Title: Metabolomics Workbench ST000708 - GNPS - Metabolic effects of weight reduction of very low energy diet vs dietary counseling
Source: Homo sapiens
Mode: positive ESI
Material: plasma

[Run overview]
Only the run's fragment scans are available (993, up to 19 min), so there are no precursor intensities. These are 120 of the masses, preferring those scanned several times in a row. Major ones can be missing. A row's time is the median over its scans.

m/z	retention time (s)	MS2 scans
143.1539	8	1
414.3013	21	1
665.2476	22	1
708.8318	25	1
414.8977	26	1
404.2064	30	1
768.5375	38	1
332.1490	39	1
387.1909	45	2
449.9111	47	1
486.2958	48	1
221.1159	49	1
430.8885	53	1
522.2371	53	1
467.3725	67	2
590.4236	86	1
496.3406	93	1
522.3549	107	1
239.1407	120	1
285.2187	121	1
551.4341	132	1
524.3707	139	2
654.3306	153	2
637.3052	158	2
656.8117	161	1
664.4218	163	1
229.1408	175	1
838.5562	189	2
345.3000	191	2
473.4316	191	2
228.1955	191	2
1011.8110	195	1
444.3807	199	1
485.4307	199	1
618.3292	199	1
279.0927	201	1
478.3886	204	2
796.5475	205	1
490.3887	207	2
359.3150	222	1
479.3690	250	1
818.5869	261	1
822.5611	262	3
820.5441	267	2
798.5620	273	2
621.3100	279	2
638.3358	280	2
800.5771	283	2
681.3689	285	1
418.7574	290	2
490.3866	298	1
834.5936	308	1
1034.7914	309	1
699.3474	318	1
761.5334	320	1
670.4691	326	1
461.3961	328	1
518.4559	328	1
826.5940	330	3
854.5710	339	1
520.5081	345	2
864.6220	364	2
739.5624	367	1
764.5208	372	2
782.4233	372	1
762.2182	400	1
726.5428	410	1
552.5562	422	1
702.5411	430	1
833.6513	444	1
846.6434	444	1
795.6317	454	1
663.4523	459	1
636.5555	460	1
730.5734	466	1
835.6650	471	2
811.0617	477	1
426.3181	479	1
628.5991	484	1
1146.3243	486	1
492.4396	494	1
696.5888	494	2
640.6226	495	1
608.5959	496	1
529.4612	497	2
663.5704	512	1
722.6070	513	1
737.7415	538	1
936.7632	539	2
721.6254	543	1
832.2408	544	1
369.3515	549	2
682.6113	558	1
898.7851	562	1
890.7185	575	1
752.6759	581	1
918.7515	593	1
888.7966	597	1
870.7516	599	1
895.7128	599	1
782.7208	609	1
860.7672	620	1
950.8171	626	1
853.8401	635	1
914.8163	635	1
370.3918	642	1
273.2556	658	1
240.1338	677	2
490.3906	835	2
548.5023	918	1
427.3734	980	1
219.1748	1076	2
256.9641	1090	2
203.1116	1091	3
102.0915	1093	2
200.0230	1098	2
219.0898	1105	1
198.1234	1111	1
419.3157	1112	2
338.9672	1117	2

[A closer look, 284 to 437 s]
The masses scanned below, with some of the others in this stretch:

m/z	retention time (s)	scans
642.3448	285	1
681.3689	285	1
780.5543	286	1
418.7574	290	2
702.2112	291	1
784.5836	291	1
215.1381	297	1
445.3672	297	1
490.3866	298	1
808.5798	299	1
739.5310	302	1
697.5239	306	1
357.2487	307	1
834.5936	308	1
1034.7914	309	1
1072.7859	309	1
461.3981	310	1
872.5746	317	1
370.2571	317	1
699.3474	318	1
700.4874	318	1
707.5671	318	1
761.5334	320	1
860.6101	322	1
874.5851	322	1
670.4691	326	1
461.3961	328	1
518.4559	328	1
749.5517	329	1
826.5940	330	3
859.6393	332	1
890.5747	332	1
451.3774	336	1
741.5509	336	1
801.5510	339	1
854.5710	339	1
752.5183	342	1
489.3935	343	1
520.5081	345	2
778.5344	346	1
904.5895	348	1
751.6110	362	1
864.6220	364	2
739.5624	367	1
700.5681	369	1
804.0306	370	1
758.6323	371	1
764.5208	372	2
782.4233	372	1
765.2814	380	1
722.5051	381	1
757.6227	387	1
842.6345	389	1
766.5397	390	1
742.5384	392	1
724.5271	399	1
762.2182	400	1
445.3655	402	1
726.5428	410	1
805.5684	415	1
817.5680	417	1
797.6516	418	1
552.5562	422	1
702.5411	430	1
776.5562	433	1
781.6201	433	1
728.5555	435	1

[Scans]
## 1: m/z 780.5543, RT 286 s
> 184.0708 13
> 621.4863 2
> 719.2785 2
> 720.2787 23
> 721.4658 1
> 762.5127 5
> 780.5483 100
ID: The ion is C44H79NO8P+.

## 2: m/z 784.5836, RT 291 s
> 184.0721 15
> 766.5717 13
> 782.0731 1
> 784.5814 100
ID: Likely formula C44H82NO8P ([M+H]+, ion C44H83NO8P+). (p = 0.90). Likely class: Glycerophospholipids.
Assigned peaks: m/z 784.5814 C44H83NO8P+ (precursor); m/z 766.5717 C44H81NO7P+; m/z 184.0721 C5H15NO4P+

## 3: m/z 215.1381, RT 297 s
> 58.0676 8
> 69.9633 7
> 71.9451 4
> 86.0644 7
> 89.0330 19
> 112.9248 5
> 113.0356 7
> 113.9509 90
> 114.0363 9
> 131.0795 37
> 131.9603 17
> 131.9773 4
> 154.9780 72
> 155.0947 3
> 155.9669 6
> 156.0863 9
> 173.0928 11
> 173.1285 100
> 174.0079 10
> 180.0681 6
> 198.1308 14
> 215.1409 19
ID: Ion formula probably C10H19N2O3+. This ion alone may not settle the call. Some main peaks are unassigned, so the spectrum may be mixed.

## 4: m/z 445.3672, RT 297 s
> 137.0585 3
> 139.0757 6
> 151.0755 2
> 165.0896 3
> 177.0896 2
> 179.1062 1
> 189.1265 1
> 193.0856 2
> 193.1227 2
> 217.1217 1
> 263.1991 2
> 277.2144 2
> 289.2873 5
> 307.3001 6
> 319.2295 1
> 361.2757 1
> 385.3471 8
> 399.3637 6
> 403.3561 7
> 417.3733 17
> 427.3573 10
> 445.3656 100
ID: The ion is C29H49O3+. (p = 0.97).
Assigned peaks: m/z 445.3656 C29H49O3+ (precursor); m/z 427.3573 C29H47O2+; m/z 417.3733 C28H49O2+; m/z 403.3561 C27H47O2+; m/z 385.3471 C27H45O+; m/z 307.3001 C21H39O+; m/z 289.2873 C21H37+; m/z 277.2144 C18H29O2+; m/z 263.1991 C17H27O2+; m/z 217.1217 C14H17O2+; m/z 193.1227 C12H17O2+; m/z 193.0856 C11H13O3+; m/z 189.1265 C13H17O+; m/z 179.1062 C11H15O2+; m/z 151.0755 C9H11O2+; m/z 139.0757 C8H11O2+; m/z 137.0585 C8H9O2+

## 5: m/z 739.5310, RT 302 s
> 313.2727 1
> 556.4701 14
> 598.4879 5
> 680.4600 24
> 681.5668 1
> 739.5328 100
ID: Probably SM 34:2;O3, C39H77N2O7P, as [M+Na]+. (p = 0.88).
Assigned peaks: m/z 739.5328 C39H77N2NaO7P+ (precursor); m/z 680.4600 C36H68NNaO7P+

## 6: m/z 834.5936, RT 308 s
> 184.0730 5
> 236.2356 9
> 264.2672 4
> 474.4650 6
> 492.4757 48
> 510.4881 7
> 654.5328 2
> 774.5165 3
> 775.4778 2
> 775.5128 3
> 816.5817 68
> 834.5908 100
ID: [M+H]+ of C44H83NO13. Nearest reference: Hex2Cer 32:1;O2; the fit is partial. Compound class: dihexosylceramide.
Assigned peaks: m/z 834.5908 C44H84NO13+ (precursor); m/z 816.5817 C44H82NO12+; m/z 474.4650 C32H60NO+; m/z 264.2672 C18H34N+; m/z 236.2356 C16H30N+

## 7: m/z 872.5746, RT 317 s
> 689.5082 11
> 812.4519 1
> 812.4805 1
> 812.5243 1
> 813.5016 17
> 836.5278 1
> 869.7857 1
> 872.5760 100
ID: Probably PC 40:6;O, C48H84NO9P, as [M+Na]+. (p = 0.83).
Assigned peaks: m/z 872.5760 C48H84NNaO9P+ (precursor); m/z 813.5016 C45H75NaO9P+

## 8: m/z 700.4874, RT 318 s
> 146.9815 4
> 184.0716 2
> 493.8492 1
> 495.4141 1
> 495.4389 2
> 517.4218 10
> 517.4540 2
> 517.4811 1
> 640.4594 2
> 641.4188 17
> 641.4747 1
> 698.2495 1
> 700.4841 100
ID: Tentatively the lipid PC 28:0 (C36H72NO8P, [M+Na]+). (p = 0.64).
Assigned peaks: m/z 700.4841 C36H72NNaO8P+ (precursor); m/z 146.9815 C2H5NaO4P+

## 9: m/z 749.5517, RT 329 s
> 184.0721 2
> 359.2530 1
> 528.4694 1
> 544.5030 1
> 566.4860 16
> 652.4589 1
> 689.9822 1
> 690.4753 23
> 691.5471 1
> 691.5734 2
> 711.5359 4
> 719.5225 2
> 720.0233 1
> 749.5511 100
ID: The ion is C41H79N2NaO6P+.

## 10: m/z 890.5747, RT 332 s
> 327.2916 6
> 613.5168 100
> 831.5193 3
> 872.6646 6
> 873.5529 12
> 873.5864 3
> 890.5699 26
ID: Lipid: PI 37:4 (C46H81O13P, [M+NH4]+). Only the total of carbons and double bonds is known.
Assigned peaks: m/z 890.5699 C46H85NO13P+ (precursor); m/z 613.5168 C40H69O4+

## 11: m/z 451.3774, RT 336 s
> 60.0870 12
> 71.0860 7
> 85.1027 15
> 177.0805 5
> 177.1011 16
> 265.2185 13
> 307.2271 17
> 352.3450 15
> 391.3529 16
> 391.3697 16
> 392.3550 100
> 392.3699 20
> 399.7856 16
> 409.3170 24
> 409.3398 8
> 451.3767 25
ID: Ion formula probably C28H51O4+. This scan alone may not settle the call.

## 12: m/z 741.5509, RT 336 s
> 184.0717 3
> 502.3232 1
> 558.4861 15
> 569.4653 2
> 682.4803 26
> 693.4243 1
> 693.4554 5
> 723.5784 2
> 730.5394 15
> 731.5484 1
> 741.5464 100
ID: Likely formula C39H79N2O7P ([M+Na]+, ion C39H79N2NaO7P+). (p = 0.93). Likely class: Sphingolipids.
Assigned peaks: m/z 741.5464 C39H79N2NaO7P+ (precursor); m/z 682.4803 C36H70NNaO7P+

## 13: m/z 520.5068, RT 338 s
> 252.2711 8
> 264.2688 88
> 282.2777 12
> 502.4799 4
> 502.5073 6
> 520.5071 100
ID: Lipid: Cer 18:1;O2/16:0 (C34H67NO3, [M+H-H2O]+).
Assigned peaks: m/z 520.5071 C34H66NO2+ (precursor); m/z 282.2777 C18H36NO+; m/z 264.2688 C18H34N+

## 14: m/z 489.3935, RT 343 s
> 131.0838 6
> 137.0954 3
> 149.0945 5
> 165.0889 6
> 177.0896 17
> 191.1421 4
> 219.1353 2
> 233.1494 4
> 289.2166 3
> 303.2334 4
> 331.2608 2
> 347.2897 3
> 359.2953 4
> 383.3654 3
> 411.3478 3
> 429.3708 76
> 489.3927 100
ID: The ion is C31H53O4+. (p = 0.98).
Assigned peaks: m/z 489.3927 C31H53O4+ (precursor); m/z 429.3708 C29H49O2+; m/z 383.3654 C28H47+; m/z 359.2953 C24H39O2+; m/z 191.1421 C13H19O+; m/z 177.0896 C11H13O2+; m/z 137.0954 C9H13O+

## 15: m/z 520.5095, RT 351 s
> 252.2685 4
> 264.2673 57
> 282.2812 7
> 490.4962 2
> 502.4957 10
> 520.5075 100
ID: The ion is C34H66NO2+. (p = 1.00). Likely class: Sphingolipids.
Assigned peaks: m/z 520.5075 C34H66NO2+ (precursor); m/z 502.4957 C34H64NO+; m/z 264.2673 C18H34N+; m/z 252.2685 C17H34N+

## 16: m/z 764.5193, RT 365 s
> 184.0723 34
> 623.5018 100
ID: The ion is C43H75NO8P+. (p = 0.99). Likely class: Glycerophospholipids.
Assigned peaks: m/z 623.5018 C41H67O4+; m/z 184.0723 C5H15NO4P+

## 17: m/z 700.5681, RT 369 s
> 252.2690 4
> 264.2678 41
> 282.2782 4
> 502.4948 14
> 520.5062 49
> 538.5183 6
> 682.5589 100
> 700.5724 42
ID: HexCer 18:1;O2/16:0, C40H77NO8, [M+H]+; hexosylceramide by its class-specific fragments.
Assigned peaks: m/z 700.5724 C40H78NO8+ (precursor); m/z 682.5589 C40H76NO7+; m/z 538.5183 C34H68NO3+; m/z 520.5062 C34H66NO2+; m/z 502.4948 C34H64NO+; m/z 264.2678 C18H34N+; m/z 252.2690 C17H34N+

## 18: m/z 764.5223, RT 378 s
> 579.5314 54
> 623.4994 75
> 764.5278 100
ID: [M+H]+ of PE 38:6, C43H74NO8P (rule-based lipid annotation).
Assigned peaks: m/z 764.5278 C43H75NO8P+ (precursor); m/z 579.5314 C37H71O4+

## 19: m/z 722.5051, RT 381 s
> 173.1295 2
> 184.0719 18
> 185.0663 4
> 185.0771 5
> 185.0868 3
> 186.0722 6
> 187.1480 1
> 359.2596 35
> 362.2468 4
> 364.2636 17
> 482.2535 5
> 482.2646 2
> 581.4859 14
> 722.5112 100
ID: The ion is C41H73NO7P+. (p = 1.00). Likely class: Glycerophospholipids.
Assigned peaks: m/z 722.5112 C41H73NO7P+ (precursor); m/z 482.2646 C25H41NO6P+; m/z 364.2636 C25H34NO+; m/z 362.2468 C25H32NO+; m/z 359.2596 C26H33N+•; m/z 187.1480 C14H19+; m/z 184.0719 C5H15NO4P+

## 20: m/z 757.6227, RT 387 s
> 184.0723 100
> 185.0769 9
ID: [M+H]+ of SM 38:2;O2, C43H85N2O6P. (p = 0.93).
Assigned peaks: m/z 184.0723 C5H15NO4P+

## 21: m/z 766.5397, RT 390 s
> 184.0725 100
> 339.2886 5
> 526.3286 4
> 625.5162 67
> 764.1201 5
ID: The ion is C43H77NO8P+. (p = 1.00). Likely class: Glycerophospholipids.
Assigned peaks: m/z 526.3286 C28H49NO6P+; m/z 339.2886 C21H39O3+; m/z 184.0725 C5H15NO4P+

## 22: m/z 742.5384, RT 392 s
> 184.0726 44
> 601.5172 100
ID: The ion is C41H77NO8P+. (p = 0.98). Likely class: Glycerophospholipids.
Assigned peaks: m/z 601.5172 C39H69O4+; m/z 184.0726 C5H15NO4P+

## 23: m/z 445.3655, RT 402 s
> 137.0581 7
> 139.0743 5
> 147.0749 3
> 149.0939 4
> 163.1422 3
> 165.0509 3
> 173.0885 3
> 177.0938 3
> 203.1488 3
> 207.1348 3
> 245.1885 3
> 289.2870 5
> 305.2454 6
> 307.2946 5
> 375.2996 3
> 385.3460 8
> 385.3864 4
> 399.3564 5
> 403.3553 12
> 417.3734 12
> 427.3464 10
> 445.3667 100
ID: Ion formula probably C29H49O3+. This scan alone may not settle the call.

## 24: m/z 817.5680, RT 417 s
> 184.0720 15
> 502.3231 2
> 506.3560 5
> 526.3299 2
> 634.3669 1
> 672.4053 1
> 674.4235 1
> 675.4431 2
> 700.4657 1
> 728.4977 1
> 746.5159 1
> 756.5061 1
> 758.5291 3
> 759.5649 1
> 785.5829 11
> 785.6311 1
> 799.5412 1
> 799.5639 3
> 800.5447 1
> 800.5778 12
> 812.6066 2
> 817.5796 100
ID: Ion formula probably C43H82N2O10P+.

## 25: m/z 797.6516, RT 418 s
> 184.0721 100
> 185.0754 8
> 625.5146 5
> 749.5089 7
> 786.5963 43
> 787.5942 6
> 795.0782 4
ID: The ion is C46H90N2O6P+. (p = 0.97). Likely class: Sphingolipids.
Assigned peaks: m/z 184.0721 C5H15NO4P+

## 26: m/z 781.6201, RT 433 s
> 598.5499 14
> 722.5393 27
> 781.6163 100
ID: The ion is C43H87N2NaO6P+. This scan alone may not settle the call.

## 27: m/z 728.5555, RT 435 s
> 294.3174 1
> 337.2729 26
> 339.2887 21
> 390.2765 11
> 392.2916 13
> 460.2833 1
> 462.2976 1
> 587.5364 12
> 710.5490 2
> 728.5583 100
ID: Likely formula C41H78NO7P ([M+H]+, ion C41H79NO7P+). (p = 0.99). Likely class: Glycerophospholipids.
Assigned peaks: m/z 728.5583 C41H79NO7P+ (precursor); m/z 710.5490 C41H77NO6P+; m/z 587.5364 C39H71O3+; m/z 462.2976 C23H45NO6P+; m/z 460.2833 C23H43NO6P+; m/z 339.2887 C21H39O3+; m/z 337.2729 C21H37O3+

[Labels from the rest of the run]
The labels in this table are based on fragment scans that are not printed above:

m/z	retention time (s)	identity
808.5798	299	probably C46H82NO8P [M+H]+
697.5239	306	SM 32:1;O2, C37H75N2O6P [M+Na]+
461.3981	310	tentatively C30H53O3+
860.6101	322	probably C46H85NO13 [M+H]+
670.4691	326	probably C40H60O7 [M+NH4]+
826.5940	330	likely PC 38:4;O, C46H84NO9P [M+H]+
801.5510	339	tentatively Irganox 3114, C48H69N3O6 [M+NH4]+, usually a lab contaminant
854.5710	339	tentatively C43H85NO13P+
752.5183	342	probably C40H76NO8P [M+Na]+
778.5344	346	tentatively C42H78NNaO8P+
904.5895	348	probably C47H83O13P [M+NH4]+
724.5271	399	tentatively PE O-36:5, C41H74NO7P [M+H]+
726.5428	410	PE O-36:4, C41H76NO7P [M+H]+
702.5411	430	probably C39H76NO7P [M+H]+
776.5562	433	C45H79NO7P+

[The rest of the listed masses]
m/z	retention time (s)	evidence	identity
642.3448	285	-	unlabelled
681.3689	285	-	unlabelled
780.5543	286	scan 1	probably C44H79NO8P+
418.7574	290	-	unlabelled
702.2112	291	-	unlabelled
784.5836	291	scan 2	probably C44H82NO8P [M+H]+
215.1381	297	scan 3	tentatively C10H19N2O3+ (the spectrum may be mixed)
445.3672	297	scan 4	C29H49O3+
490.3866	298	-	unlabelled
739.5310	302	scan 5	likely SM 34:2;O3, C39H77N2O7P [M+Na]+
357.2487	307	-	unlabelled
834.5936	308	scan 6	tentatively Hex2Cer 32:1;O2 or an isomer, C44H83NO13 [M+H]+
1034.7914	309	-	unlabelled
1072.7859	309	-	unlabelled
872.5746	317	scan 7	likely PC 40:6;O, C48H84NO9P [M+Na]+
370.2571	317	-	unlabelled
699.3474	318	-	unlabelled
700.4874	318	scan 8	tentatively PC 28:0, C36H72NO8P [M+Na]+
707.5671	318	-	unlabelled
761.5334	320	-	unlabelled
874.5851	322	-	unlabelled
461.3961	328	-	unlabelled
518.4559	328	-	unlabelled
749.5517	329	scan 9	probably C41H79N2NaO6P+
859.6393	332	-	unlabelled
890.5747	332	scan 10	PI 37:4, C46H81O13P [M+NH4]+
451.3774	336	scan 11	tentatively C28H51O4+
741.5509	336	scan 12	probably C39H79N2O7P [M+Na]+
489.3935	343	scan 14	C31H53O4+
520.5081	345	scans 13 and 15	Cer 18:1;O2/16:0, C34H67NO3 [M+H-H2O]+
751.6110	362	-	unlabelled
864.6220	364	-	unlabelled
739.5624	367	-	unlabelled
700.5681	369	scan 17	HexCer 18:1;O2/16:0, C40H77NO8 [M+H]+
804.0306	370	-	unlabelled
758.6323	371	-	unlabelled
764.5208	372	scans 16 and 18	PE 38:6, C43H74NO8P [M+H]+
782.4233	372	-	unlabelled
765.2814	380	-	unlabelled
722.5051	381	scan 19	C41H73NO7P+
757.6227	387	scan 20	SM 38:2;O2, C43H85N2O6P [M+H]+
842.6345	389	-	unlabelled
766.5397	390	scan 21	C43H77NO8P+
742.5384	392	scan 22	C41H77NO8P+
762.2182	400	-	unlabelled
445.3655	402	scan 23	tentatively C29H49O3+
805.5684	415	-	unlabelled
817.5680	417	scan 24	tentatively C43H82N2O10P+
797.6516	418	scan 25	C46H90N2O6P+
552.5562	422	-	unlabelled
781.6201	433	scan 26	probably C43H87N2NaO6P+
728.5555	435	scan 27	probably C41H78NO7P [M+H]+